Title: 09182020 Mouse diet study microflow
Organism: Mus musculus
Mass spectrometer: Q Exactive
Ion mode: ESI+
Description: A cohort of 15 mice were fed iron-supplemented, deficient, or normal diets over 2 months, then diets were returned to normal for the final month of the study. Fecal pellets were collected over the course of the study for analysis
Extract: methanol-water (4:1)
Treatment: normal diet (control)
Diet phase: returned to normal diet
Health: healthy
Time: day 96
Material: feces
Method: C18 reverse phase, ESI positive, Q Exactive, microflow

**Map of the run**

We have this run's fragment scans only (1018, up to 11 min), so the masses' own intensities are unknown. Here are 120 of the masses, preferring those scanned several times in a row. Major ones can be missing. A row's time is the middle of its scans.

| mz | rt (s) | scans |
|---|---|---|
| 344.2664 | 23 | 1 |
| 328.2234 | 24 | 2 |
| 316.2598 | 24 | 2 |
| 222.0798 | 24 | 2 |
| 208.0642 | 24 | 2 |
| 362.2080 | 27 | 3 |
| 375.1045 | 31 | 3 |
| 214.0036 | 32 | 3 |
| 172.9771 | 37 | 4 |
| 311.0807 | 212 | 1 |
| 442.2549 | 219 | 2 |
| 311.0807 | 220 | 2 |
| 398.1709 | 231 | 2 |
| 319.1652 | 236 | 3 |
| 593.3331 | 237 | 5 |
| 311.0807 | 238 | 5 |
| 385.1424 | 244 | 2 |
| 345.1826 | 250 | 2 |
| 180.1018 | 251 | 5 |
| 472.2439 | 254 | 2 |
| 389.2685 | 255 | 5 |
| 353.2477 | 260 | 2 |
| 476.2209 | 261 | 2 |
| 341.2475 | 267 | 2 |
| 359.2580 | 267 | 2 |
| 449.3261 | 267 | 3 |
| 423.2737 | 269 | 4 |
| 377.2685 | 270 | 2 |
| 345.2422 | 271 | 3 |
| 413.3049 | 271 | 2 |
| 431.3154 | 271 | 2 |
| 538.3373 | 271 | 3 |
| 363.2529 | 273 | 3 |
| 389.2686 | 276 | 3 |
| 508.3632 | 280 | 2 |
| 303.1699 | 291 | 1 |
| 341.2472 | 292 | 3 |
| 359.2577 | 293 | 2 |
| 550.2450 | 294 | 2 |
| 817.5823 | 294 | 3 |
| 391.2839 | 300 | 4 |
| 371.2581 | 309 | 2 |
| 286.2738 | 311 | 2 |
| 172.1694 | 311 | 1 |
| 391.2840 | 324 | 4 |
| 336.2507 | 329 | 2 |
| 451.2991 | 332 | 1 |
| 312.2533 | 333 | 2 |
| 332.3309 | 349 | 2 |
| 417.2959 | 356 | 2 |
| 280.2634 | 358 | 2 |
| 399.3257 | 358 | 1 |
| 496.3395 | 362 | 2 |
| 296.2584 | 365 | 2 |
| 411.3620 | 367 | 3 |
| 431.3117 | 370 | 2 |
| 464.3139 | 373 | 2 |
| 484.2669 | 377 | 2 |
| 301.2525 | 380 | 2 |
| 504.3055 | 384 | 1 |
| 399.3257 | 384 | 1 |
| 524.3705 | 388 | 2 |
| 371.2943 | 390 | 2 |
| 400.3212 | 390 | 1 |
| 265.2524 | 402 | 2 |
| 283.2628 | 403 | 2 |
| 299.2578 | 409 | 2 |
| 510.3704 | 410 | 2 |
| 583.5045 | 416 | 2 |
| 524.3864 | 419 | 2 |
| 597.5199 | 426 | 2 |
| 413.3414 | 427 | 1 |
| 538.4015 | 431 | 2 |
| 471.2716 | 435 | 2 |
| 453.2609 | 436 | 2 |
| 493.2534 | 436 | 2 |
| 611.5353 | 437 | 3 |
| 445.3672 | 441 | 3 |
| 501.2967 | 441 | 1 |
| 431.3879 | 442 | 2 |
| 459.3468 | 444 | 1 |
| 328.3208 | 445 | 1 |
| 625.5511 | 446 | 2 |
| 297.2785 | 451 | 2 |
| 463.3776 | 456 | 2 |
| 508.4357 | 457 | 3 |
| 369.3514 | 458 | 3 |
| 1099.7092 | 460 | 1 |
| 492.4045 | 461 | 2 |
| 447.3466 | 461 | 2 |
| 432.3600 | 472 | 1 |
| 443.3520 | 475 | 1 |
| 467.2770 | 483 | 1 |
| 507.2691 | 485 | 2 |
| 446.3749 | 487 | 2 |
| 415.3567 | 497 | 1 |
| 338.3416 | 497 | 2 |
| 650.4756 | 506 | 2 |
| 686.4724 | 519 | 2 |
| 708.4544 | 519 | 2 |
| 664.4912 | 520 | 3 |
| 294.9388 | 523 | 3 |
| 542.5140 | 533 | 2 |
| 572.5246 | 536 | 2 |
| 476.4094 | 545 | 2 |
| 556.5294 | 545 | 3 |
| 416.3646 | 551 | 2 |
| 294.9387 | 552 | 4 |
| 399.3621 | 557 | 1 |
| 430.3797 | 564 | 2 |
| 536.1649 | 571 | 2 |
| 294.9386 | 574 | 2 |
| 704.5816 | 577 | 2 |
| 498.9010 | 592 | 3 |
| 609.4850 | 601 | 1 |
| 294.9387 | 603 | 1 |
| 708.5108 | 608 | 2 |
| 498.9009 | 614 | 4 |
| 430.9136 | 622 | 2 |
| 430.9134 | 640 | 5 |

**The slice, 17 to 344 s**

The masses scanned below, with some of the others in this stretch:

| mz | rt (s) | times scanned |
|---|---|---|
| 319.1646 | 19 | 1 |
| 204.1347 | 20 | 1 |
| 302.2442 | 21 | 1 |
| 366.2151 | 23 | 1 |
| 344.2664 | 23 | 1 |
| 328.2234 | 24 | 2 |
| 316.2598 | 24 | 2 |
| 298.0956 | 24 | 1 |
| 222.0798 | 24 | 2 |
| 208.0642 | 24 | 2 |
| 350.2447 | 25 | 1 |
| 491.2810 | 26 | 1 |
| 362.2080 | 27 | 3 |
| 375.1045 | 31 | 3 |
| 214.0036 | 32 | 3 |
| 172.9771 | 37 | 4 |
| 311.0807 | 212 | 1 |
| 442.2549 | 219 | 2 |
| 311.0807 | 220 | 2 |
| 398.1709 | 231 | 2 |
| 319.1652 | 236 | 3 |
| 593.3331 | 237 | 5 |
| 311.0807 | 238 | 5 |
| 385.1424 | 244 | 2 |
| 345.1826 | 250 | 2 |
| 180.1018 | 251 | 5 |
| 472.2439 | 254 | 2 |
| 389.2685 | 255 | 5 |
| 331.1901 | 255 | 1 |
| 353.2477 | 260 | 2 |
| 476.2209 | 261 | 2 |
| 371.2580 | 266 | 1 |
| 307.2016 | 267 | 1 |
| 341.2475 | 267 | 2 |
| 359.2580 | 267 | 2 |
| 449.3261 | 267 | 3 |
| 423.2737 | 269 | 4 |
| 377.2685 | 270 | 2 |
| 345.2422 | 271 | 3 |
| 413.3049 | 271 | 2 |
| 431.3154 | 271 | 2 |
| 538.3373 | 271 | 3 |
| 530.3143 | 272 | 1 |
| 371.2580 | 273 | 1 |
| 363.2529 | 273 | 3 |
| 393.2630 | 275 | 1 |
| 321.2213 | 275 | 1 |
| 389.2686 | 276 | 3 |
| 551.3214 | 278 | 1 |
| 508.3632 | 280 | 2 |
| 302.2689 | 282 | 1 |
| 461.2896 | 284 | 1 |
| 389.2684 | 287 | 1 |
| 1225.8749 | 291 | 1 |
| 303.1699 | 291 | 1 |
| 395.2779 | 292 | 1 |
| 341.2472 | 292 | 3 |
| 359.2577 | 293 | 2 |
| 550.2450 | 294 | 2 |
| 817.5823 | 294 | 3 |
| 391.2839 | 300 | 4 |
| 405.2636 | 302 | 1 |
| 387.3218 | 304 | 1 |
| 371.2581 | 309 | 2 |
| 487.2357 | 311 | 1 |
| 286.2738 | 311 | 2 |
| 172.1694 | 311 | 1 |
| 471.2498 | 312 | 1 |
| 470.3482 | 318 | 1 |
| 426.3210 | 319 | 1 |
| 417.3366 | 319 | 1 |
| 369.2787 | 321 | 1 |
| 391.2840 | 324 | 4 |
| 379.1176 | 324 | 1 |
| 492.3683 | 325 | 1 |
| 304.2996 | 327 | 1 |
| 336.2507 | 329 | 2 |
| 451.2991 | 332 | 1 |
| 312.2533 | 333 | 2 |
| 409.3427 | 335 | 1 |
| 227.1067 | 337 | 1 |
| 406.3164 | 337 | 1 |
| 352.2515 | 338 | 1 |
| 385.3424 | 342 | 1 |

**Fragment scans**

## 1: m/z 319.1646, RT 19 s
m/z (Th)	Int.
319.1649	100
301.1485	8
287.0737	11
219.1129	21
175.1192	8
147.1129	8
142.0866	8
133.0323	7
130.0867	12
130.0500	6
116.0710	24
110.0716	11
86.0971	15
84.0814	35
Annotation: Small ions: 147.1129 C6H15N2O2+, 142.0866 C7H12NO2+, 130.0867 C6H12NO2+, 130.0500 C5H8NO3+, 116.0710 C5H10NO2+, 110.0716 C5H8N3+, 84.0814 C5H10N+. Often a marker: 110.0716 (histidine immonium), 84.0814 (lysine or pipecolate immonium); isomers are possible. Ranked ion formulas (unconfirmed): C17H23N2O4+, score 0.18. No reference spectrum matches.

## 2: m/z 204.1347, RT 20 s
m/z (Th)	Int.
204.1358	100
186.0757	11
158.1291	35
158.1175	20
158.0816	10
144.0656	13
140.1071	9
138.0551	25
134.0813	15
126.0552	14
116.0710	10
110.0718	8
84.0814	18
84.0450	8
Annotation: Best ion formula, uncertain: C8H18N3O3+. Estimated probability 0.85.
Annotated peaks:
- 84.0450: C4H6NO+
- 84.0814: C5H10N+
- 110.0718: C5H8N3+
- 116.0710: C5H10NO2+ (C3H8N2O lost)
- 126.0552: C6H8NO2+
- 134.0813: C5H12NO3+ (C3H6N2 lost)
- 144.0656: C6H10NO3+ (C2H8N2 lost)
- 158.0816: C7H12NO3+ (CH6N2 lost)
- 158.1291: C7H16N3O+ (CH2O2 lost)
- 204.1358: C8H18N3O3+ (precursor)

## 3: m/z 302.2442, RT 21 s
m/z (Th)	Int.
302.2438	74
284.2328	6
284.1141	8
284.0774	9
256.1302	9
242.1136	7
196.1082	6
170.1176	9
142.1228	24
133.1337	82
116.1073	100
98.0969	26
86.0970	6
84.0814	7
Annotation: C15H32N3O3+; most likely C15H31N3O3 as [M+H]+. No structure assigned. Estimated probability 0.80.
Annotated peaks:
- 84.0814: C5H10N+
- 86.0970: C5H12N+
- 98.0969: C6H12N+
- 116.1073: C6H14NO+
- 133.1337: C6H17N2O+
- 142.1228: C8H16NO+
- 170.1176: C9H16NO2+
- 284.2328: C15H30N3O2+ (H2O lost)
- 302.2438: C15H32N3O3+ (precursor)

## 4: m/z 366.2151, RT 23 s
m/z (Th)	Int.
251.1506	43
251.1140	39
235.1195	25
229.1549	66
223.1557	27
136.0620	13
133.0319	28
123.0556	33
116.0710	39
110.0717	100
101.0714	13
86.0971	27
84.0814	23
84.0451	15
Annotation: C17H28N5O4+; most likely C17H27N5O4 as [M+H]+. No structure assigned. Estimated probability 0.77.
Annotated peaks:
- 84.0451: C4H6NO+
- 84.0814: C5H10N+
- 86.0971: C5H12N+
- 101.0714: C4H9N2O+
- 110.0717: C5H8N3+
- 116.0710: C5H10NO2+
- 123.0556: C6H7N2O+
- 136.0620: C5H6N5+
- 223.1557: C11H19N4O+
- 229.1549: C11H21N2O3+
- 235.1195: C11H15N4O2+
- 251.1140: C11H15N4O3+
- 251.1506: C12H19N4O2+

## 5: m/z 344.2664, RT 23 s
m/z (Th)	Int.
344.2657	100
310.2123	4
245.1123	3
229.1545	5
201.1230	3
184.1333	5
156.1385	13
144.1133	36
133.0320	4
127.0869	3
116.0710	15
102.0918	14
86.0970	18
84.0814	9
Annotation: C16H34N5O3+; most likely C16H33N5O3 as [M+H]+. No structure assigned. Estimated probability 0.85. Class: Carboxylic acids and derivatives.
Annotated peaks:
- 84.0814: C5H10N+
- 86.0970: C5H12N+
- 102.0918: C5H12NO+
- 116.0710: C5H10NO2+
- 127.0869: C6H11N2O+
- 144.1133: C6H14N3O+
- 156.1385: C9H18NO+
- 184.1333: C10H18NO2+
- 201.1230: C9H17N2O3+
- 229.1545: C11H21N2O3+
- 344.2657: C16H34N5O3+ (precursor)
Chance of each structure for C16H33N5O3 [M+H]+:
- 12% CC(C)CC(=O)NC(C(=O)NC(CO)CCCNC(=N)N)C(C)C (in silico)
- 3% CCCC(=O)NC(CC(C)C)C(=O)NC(CO)CCCNC(=N)N (in silico)
- 3% CCCC(=O)NC(C(=O)NC(CO)CCCNC(=N)N)C(C)CC (in silico)
- 82% other

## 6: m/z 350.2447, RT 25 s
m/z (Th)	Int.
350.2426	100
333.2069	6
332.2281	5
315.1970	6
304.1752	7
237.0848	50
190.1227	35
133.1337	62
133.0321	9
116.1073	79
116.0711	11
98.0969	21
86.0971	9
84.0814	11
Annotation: Small ions: 133.1337 C6H17N2O+, 116.1073 C6H14NO+, 116.0711 C5H10NO2+, 98.0969 C6H12N+, 84.0814 C5H10N+. No confident formula. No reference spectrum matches.

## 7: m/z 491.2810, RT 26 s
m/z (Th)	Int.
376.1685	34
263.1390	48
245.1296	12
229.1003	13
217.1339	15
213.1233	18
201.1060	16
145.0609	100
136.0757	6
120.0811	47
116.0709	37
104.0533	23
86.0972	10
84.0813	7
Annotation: Small ions: 145.0609 C5H9N2O3+, 136.0757 C8H10NO+, 120.0811 C8H10N+, 116.0709 C5H10NO2+, 84.0813 C5H10N+. Often a marker: 120.0811 (phenylalanine immonium); isomers are possible. No confident formula. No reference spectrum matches.

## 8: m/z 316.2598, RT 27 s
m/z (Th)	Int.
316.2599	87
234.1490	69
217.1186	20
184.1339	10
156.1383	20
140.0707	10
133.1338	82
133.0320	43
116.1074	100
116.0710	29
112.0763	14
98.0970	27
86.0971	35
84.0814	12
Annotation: Small ions: 156.1383 C9H18NO+, 133.1338 C6H17N2O+, 116.1074 C6H14NO+, 116.0710 C5H10NO2+, 112.0763 C6H10NO+, 98.0970 C6H12N+, 86.0971 C5H12N+, 84.0814 C5H10N+. Often a marker: 86.0971 (leucine or isoleucine immonium); isomers are possible. No confident formula. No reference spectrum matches.

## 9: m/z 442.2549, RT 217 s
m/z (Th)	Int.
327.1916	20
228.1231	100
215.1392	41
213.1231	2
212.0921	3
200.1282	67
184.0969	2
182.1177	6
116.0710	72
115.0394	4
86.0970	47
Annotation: [M+H]+ of C21H35N3O7; a weak lead is COC(=O)CCC(=O)NC(CC(C)C)C(=O)NC(C(=O)N1CCCC1C(=O)O)C(C)C or something close to it. Estimated probability 0.51. Class: Carboxylic acids and derivatives.
Annotated peaks:
- 86.0970: C5H12N+
- 116.0710: C5H10NO2+
- 182.1177: C10H16NO2+
- 200.1282: C10H18NO3+
- 215.1392: C10H19N2O3+
- 228.1231: C11H18NO4+
- 327.1916: C16H27N2O5+
Chance of each structure for C21H35N3O7 [M+H]+:
- 11% COC(=O)CCC(=O)NC(CC(C)C)C(=O)NC(C(=O)N1CCCC1C(=O)O)C(C)C
- 3% CC(C)CC(NC(=O)CCCC(=O)O)C(=O)NC(C(=O)N1CCCC1C(=O)O)C(C)C (in silico)
- 86% other

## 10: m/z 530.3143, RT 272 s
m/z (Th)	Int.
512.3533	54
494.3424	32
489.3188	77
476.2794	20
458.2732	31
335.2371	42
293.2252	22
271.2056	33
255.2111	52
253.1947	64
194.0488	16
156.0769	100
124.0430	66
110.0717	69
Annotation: C27H48NO7S+; most likely C27H47NO7S as [M+H]+. No structure assigned.

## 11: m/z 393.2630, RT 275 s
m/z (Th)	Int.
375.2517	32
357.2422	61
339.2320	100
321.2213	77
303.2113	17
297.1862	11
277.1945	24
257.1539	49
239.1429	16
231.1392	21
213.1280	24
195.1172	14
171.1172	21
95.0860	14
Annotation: Level 3: related to the [M+H]+ ion of 3a-7,12-diketo-cholanic-acid, CC(CCC(=O)O)C1CCC2C3C(=O)CC4CC(O)CCC4(C)C3CC(=O)C12C, with -C (-12.0000 Da). Formula C23H36O5, [M+H]+. The formula is firmer than the structure.
Annotated peaks:
- 95.0860: C7H11+
- 171.1172: C13H15+
- 195.1172: C15H15+
- 213.1280: C15H17O+
- 231.1392: C15H19O2+
- 297.1862: C20H25O2+
- 321.2213: C23H29O+
- 339.2320: C23H31O2+ (3 H2O lost)
- 357.2422: C23H33O3+ (2 H2O lost)

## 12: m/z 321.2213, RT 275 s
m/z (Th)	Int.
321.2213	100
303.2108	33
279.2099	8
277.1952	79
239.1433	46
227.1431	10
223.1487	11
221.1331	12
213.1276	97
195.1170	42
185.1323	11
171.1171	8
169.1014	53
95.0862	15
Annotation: Best ion formula, uncertain: C23H29O+. Estimated probability 0.75.
Annotated peaks:
- 95.0862: C7H11+
- 169.1014: C13H13+
- 171.1171: C13H15+
- 185.1323: C14H17+
- 195.1170: C15H15+
- 213.1276: C15H17O+
- 221.1331: C17H17+
- 223.1487: C17H19+ (C6H10O lost)
- 227.1431: C16H19O+ (C7H10 lost)
- 239.1433: C17H19O+ (C6H10 lost)
- 277.1952: C21H25+ (C2H4O lost)
- 303.2108: C23H27+ (H2O lost)
- 321.2213: C23H29O+ (precursor)

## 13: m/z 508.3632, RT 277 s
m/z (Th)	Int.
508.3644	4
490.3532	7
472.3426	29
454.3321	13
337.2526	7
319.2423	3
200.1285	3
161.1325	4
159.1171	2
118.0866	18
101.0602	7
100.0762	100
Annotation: C29H50NO6+; most likely C29H49NO6 as [M+H]+. No structure assigned. Estimated probability 0.97.
Annotated peaks:
- 100.0762: C5H10NO+
- 101.0602: C5H9O2+
- 118.0866: C5H12NO2+
- 454.3321: C29H44NO3+ (3 H2O lost)
- 472.3426: C29H46NO4+ (2 H2O lost)
- 490.3532: C29H48NO5+ (H2O lost)
- 508.3644: C29H50NO6+ (precursor)

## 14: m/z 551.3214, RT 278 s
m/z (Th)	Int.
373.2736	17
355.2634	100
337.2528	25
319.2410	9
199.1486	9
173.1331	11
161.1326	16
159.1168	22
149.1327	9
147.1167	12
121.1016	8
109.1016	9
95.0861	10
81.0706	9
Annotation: C30H47O9+; most likely C30H46O9 as [M+H]+. No structure assigned. Estimated probability 0.90. Class: Steroids and steroid derivatives.
Annotated peaks:
- 81.0706: C6H9+
- 95.0861: C7H11+
- 109.1016: C8H13+
- 121.1016: C9H13+
- 147.1167: C11H15+
- 149.1327: C11H17+
- 159.1168: C12H15+
- 161.1326: C12H17+
- 173.1331: C13H17+
- 199.1486: C15H19+
- 337.2528: C24H33O+
- 355.2634: C24H35O2+
- 373.2736: C24H37O3+

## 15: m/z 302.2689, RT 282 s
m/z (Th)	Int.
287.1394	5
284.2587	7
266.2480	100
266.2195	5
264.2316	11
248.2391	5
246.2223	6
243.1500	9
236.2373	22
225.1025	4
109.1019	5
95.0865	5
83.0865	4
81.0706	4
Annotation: Tentatively the lipid SPB 17:1;O3 (C17H35NO3, [M+H]+). Estimated probability 0.63.
Annotated peaks:
- 95.0865: C7H11+
- 109.1019: C8H13+
- 236.2373: C16H30N+
- 266.2480: C17H32NO+ (2 H2O lost)
- 284.2587: C17H34NO2+ (H2O lost)

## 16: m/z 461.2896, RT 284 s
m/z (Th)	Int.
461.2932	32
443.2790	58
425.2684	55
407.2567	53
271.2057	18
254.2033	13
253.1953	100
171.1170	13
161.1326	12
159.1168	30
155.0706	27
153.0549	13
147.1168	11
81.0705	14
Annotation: Ion formula C27H41O6+; adduct and structure open. Estimated probability 0.99. Class: Steroids and steroid derivatives.
Annotated peaks:
- 81.0705: C6H9+
- 147.1168: C11H15+
- 153.0549: C8H9O3+
- 155.0706: C8H11O3+
- 159.1168: C12H15+
- 161.1326: C12H17+
- 171.1170: C13H15+
- 253.1953: C19H25+
- 254.2033: C19H26+•
- 271.2057: C19H27O+
- 425.2684: C27H37O4+ (2 H2O lost)
- 443.2790: C27H39O5+ (H2O lost)
- 461.2932: C27H41O6+ (precursor)

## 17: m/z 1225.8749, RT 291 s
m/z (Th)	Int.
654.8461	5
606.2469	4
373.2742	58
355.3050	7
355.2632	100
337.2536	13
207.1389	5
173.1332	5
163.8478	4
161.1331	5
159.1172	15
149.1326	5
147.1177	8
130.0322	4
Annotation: Small ions: 173.1332 C13H17+, 161.1331 C12H17+, 159.1172 C12H15+. No confident formula. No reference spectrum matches.

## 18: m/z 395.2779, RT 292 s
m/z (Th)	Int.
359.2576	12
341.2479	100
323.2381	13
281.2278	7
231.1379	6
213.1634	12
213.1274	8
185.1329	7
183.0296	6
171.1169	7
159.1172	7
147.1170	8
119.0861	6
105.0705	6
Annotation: [M+H]+ of C23H38O5; a weak lead is Norcholic acid, CC(CC(=O)O)C1CCC2C3C(O)CC4CC(O)CCC4(C)C3CC(O)C12C or something close to it. Estimated probability 0.68. Class: Steroids and steroid derivatives.
Annotated peaks:
- 105.0705: C8H9+
- 119.0861: C9H11+
- 147.1170: C11H15+
- 159.1172: C12H15+
- 171.1169: C13H15+
- 183.0296: C8H7O5+
- 185.1329: C14H17+
- 213.1274: C15H17O+
- 213.1634: C16H21+
- 281.2278: C21H29+
- 323.2381: C23H31O+
- 341.2479: C23H33O2+ (3 H2O lost)
- 359.2576: C23H35O3+ (2 H2O lost)
Chance of each structure for C23H38O5 [M+H]+:
- 44% Norcholic acid, CC(CC(=O)O)C1CCC2C3C(O)CC4CC(O)CCC4(C)C3CC(O)C12C
- 6% Noravicholic acid, CC(CC(=O)O)C1C(O)CC2C3C(O)CC4CC(O)CCC4(C)C3CCC21C
- 6% Norhyocholic acid, CC(CC(=O)O)C1CCC2C3C(O)C(O)C4CC(O)CCC4(C)C3CCC12C
- 44% other

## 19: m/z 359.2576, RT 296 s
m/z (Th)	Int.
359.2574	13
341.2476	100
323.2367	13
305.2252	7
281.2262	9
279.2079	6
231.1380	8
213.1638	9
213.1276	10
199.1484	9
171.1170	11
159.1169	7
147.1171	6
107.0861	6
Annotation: Appears at about the same time as scan 18, and together they fit one molecule, C23H38O5, as [M+H]+ there and [M+H-2H2O]+ here. From this scan alone: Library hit: CC(CC(=O)O)C1CCC2C3C(O)CC4CC(O)CCC4(C)C3CC(O)C12C; C23H38O5; [M+H-2H2O]+.
Annotated peaks:
- 107.0861: C8H11+
- 147.1171: C11H15+
- 159.1169: C12H15+
- 171.1170: C13H15+
- 199.1484: C15H19+
- 213.1276: C15H17O+
- 213.1638: C16H21+
- 231.1380: C15H19O2+
- 281.2262: C21H29+ (C2H6O3 lost)
- 323.2367: C23H31O+ (2 H2O lost)
- 341.2476: C23H33O2+ (H2O lost)
- 359.2574: C23H35O3+ (precursor)

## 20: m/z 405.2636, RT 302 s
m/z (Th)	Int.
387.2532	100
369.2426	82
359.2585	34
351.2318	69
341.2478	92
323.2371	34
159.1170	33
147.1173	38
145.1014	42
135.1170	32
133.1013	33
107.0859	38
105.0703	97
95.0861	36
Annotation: Level 3: related to the [M+H-H2O]+ ion of cholic acid, CC(CCC(=O)O)C1CCC2C3C(O)CC4CC(O)CCC4(C)C3CC(O)C12C, with +O -H2 (+13.9793 Da). That gives C24H37O5+. The scaffold is a hypothesis.
Annotated peaks:
- 95.0861: C7H11+
- 105.0703: C8H9+
- 107.0859: C8H11+
- 133.1013: C10H13+
- 135.1170: C10H15+
- 145.1014: C11H13+
- 147.1173: C11H15+
- 159.1170: C12H15+
- 323.2371: C23H31O+
- 351.2318: C24H31O2+ (3 H2O lost)
- 369.2426: C24H33O3+ (2 H2O lost)
- 387.2532: C24H35O4+ (H2O lost)

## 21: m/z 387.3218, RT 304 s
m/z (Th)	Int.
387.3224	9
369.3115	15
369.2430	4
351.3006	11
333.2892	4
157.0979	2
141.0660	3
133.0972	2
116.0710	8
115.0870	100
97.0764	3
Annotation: [M+H]+ of C21H42N2O4; a weak lead is 3-hydroxyhexadecanoyl ornithine, CCCCCCCCCCCCCC(O)CC(=O)NC(CCCN)C(=O)O or something close to it. Estimated probability 0.62. Class: Carboxylic acids and derivatives.
Annotated peaks:
- 115.0870: C5H11N2O+
- 116.0710: C5H10NO2+
- 351.3006: C21H39N2O2+ (2 H2O lost)
- 369.3115: C21H41N2O3+ (H2O lost)
- 387.3224: C21H43N2O4+ (precursor)

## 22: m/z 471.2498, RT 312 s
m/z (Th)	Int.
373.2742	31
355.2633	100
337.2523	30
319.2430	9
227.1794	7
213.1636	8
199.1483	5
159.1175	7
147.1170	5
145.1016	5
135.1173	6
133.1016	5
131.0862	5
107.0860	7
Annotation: Mass differences fit H3PO4 to 373.2742. Small ions: 159.1175 C12H15+, 135.1173 C10H15+, 133.1016 C10H13+, 131.0862 C10H11+, 107.0860 C8H11+. No confident formula. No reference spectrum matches.

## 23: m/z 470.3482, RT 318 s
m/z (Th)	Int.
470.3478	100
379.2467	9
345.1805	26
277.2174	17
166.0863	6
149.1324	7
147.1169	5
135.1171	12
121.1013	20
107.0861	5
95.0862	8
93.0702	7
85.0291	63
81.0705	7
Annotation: Level 3: CAR 19:2;O2 | C26H47NO6 | [M+H]+.
Annotated peaks:
- 81.0705: C6H9+
- 85.0291: C4H5O2+
- 93.0702: C7H9+
- 95.0862: C7H11+
- 107.0861: C8H11+
- 121.1013: C9H13+
- 135.1171: C10H15+
- 147.1169: C11H15+
- 149.1324: C11H17+
- 166.0863: C9H12NO2+
- 277.2174: C18H29O2+
- 470.3478: C26H48NO6+ (precursor)

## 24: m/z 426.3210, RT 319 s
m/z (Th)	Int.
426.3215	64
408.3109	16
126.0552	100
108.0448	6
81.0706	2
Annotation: Ion formula C24H44NO5+; adduct and structure open. Estimated probability 0.97.
Annotated peaks:
- 108.0448: C6H6NO+
- 126.0552: C6H8NO2+
- 408.3109: C24H42NO4+ (H2O lost)
- 426.3215: C24H44NO5+ (precursor)

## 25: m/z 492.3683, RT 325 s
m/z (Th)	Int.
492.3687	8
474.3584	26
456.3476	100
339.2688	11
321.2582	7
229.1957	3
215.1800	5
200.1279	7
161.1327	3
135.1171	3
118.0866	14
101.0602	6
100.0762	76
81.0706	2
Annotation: [M+H]+ of C29H49NO5. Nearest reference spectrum Val-DCA, CC(C)C(NC(=O)CCC(C)C1CCC2C3CCC4CC(O)CCC4(C)C3CC(O)C12C)C(=O)O; the fit is partial, so an isomer is as likely. The spectrum does not separate it from Val-UDCA (CC(C)C(NC(=O)CCC(C)C1CCC2C3C(O)CC4CC(O)CCC4(C)C3CCC12C)C(=O)O).
Annotated peaks:
- 81.0706: C6H9+
- 118.0866: C5H12NO2+
- 135.1171: C10H15+
- 161.1327: C12H17+
- 200.1279: C10H18NO3+
- 215.1800: C16H23+
- 229.1957: C17H25+
- 456.3476: C29H46NO3+ (2 H2O lost)
- 474.3584: C29H48NO4+ (H2O lost)
- 492.3687: C29H50NO5+ (precursor)

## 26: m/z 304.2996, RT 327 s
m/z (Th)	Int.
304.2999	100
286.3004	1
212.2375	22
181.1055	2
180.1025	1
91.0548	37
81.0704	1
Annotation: Benzododecinium, CCCCCCCCCCCC[N+](C)(C)Cc1ccccc1 or a close isomer (C21H38N, [M]+). Estimated probability 0.97. Class: Benzene and substituted derivatives.
Annotated peaks:
- 91.0548: C7H7+
- 212.2375: C14H30N+ (C7H8 lost)
- 304.2999: C21H38N+ (precursor)

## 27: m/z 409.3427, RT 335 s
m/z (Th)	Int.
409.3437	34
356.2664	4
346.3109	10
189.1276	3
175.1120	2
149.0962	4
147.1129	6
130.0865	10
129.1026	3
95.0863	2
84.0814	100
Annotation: C24H45N2O3+; most likely C24H44N2O3 as [M+H]+. No structure assigned. Estimated probability 0.99.
Annotated peaks:
- 84.0814: C5H10N+
- 130.0865: C6H12NO2+
- 147.1129: C6H15N2O2+
- 346.3109: C23H40NO+ (CH5NO2 lost)
- 409.3437: C24H45N2O3+ (precursor)

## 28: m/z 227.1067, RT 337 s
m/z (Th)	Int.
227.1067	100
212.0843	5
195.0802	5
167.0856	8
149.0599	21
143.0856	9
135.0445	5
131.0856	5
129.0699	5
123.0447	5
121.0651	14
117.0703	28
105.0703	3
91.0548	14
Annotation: Ion formula C15H15O2+; adduct and structure open. Estimated probability 1.00.
Annotated peaks:
- 91.0548: C7H7+
- 105.0703: C8H9+
- 117.0703: C9H9+
- 121.0651: C8H9O+
- 123.0447: C7H7O2+
- 129.0699: C10H9+ (C5H6O2 lost)
- 131.0856: C10H11+ (C5H4O2 lost)
- 135.0445: C8H7O2+ (C7H8 lost)
- 143.0856: C11H11+ (C4H4O2 lost)
- 149.0599: C9H9O2+ (C6H6 lost)
- 167.0856: C13H11+ (C2H4O2 lost)
- 195.0802: C14H11O+ (CH4O lost)
- 212.0843: C14H12O2+•
- 227.1067: C15H15O2+ (precursor)

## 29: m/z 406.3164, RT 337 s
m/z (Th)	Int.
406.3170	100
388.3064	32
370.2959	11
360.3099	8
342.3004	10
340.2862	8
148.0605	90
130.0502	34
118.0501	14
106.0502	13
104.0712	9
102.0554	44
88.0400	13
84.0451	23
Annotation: C21H44NO6+; most likely C21H43NO6 as [M+H]+. No structure assigned. Estimated probability 0.99.
Annotated peaks:
- 84.0451: C4H6NO+
- 88.0400: C3H6NO2+
- 102.0554: C4H8NO2+
- 104.0712: C4H10NO2+
- 106.0502: C3H8NO3+
- 118.0501: C4H8NO3+
- 130.0502: C5H8NO3+
- 148.0605: C5H10NO4+
- 340.2862: C20H38NO3+
- 342.3004: C20H40NO3+ (CH2O2 + H2O lost)
- 370.2959: C21H40NO4+ (2 H2O lost)
- 388.3064: C21H42NO5+ (H2O lost)
- 406.3170: C21H44NO6+ (precursor)

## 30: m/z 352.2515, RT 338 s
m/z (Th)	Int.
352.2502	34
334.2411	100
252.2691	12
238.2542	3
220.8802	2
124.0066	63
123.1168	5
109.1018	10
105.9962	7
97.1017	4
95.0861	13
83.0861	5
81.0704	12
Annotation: C17H38NO4S+; most likely C17H37NO4S as [M+H]+. No structure assigned. Estimated probability 0.99. Class: Organic sulfonic acids and derivatives.
Annotated peaks:
- 81.0704: C6H9+
- 83.0861: C6H11+
- 95.0861: C7H11+
- 97.1017: C7H13+
- 105.9962: C2H4NO2S+
- 109.1018: C8H13+
- 123.1168: C9H15+
- 124.0066: C2H6NO3S+
- 252.2691: C17H34N+
- 334.2411: C17H36NO3S+ (H2O lost)
- 352.2502: C17H38NO4S+ (precursor)

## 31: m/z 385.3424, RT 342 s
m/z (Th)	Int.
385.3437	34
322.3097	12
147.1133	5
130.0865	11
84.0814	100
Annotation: C22H45N2O3+; most likely C22H44N2O3 as [M+H]+. No structure assigned. Estimated probability 0.99. Class: Carboxylic acids and derivatives.
Annotated peaks:
- 84.0814: C5H10N+
- 130.0865: C6H12NO2+
- 147.1133: C6H15N2O2+
- 385.3437: C22H45N2O3+ (precursor)
Chance of each structure for C22H44N2O3 [M+H]+:
- 18% 2-amino-6-(hexadecanoylamino)hexanoic acid, CCCCCCCCCCCCCCCC(=O)NCCCCC(N)C(=O)O
- 12% Lys-C16:0, CCCCCCCCCCCCCCCC(=O)NC(CCCCN)C(=O)O
- 70% other

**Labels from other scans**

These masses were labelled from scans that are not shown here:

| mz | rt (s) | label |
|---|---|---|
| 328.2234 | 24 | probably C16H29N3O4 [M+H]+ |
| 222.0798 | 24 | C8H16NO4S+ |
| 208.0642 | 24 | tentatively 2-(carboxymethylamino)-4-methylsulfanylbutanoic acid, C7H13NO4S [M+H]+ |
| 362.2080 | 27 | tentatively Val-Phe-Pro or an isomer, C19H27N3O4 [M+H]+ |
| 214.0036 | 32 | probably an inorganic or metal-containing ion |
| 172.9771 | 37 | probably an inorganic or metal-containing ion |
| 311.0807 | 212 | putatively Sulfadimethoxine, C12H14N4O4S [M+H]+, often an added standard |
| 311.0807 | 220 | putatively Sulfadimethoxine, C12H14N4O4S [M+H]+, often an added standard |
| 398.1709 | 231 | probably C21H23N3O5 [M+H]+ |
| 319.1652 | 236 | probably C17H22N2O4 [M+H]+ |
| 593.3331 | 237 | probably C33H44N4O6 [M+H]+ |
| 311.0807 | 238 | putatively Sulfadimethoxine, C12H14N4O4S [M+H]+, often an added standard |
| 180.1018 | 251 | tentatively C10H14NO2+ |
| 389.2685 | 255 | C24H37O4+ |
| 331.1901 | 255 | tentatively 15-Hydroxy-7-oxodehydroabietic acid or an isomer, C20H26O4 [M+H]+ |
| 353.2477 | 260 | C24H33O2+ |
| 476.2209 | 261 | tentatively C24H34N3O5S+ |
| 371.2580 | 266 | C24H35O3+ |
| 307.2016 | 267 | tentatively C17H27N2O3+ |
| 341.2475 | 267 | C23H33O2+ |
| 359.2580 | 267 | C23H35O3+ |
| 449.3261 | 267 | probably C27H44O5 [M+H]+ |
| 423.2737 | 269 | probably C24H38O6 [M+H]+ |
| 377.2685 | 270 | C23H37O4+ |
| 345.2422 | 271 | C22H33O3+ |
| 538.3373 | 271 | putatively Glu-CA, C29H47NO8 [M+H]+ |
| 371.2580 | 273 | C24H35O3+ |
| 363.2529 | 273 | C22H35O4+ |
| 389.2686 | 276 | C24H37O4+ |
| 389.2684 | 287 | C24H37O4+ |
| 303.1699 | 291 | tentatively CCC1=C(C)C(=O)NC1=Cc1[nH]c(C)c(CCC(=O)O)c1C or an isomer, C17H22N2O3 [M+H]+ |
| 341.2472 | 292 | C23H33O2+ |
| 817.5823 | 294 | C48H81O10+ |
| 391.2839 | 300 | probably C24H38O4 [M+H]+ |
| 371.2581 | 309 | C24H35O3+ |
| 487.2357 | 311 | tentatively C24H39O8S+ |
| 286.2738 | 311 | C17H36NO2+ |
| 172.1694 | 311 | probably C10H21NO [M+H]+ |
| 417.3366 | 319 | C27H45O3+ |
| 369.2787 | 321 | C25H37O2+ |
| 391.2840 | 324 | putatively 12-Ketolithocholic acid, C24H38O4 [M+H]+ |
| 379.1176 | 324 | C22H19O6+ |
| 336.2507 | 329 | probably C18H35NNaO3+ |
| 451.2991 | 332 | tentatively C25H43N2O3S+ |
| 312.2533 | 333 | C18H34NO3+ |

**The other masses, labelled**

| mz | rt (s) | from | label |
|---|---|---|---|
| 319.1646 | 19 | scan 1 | unassigned |
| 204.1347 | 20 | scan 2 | tentatively C8H18N3O3+ |
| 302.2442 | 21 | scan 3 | probably C15H31N3O3 [M+H]+ |
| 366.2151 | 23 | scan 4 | probably C17H27N5O4 [M+H]+ |
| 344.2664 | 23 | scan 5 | probably C16H33N5O3 [M+H]+ |
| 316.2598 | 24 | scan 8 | unassigned |
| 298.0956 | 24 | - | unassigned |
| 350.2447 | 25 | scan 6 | unassigned |
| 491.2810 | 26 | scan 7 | unassigned |
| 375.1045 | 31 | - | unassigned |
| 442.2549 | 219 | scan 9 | tentatively COC(=O)CCC(=O)NC(CC(C)C)C(=O)NC(C(=O)N1CCCC1C(=O)O)C(C)C or an isomer, C21H35N3O7 [M+H]+ |
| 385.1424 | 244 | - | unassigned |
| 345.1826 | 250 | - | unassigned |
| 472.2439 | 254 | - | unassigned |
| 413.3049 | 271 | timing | probably [M+H-2H2O]+ of the molecule that gives 449.3261 (C27H44O5) |
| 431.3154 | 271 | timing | probably [M+H-H2O]+ of the molecule that gives 449.3261 (C27H44O5) |
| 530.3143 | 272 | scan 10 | probably C27H47NO7S [M+H]+ |
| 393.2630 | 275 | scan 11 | probably C23H36O5 [M+H]+ |
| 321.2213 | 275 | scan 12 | tentatively C23H29O+ |
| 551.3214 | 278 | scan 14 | probably C30H46O9 [M+H]+ |
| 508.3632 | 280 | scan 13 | probably C29H49NO6 [M+H]+ |
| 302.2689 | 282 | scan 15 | tentatively SPB 17:1;O3, C17H35NO3 [M+H]+ |
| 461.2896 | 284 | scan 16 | C27H41O6+ |
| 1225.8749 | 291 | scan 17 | unassigned |
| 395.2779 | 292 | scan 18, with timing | tentatively Norcholic acid or an isomer, C23H38O5 [M+H]+, though it may just be [M+H]+ of the molecule that gives 359.2577 (C23H38O5) |
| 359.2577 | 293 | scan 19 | putatively CC(CC(=O)O)C1CCC2C3C(O)CC4CC(O)CCC4(C)C3CC(O)C12C, C23H38O5 [M+H-2H2O]+ |
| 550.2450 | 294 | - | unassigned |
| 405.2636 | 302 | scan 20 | C24H37O5+ |
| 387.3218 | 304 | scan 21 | tentatively 3-hydroxyhexadecanoyl ornithine or an isomer, C21H42N2O4 [M+H]+ |
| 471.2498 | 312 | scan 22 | unassigned |
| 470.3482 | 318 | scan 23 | CAR 19:2;O2, C26H47NO6 [M+H]+ |
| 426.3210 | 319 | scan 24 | C24H44NO5+ |
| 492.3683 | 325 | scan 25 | tentatively Val-DCA or an isomer, C29H49NO5 [M+H]+ |
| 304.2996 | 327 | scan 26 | Benzododecinium or an isomer, C21H38N [M]+, usually a lab contaminant |
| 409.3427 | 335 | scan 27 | probably C24H44N2O3 [M+H]+ |
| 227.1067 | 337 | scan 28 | C15H15O2+ |
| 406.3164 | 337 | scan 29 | probably C21H43NO6 [M+H]+ |
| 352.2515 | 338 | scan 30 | probably C17H37NO4S [M+H]+ |
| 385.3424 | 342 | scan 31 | probably C22H44N2O3 [M+H]+ |

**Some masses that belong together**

- At 267 s, 3 masses probably come from one molecule, C27H44O5: 449.3261 [M+H]+, 431.3154 [M+H-H2O]+ and 413.3049 [M+H-2H2O]+.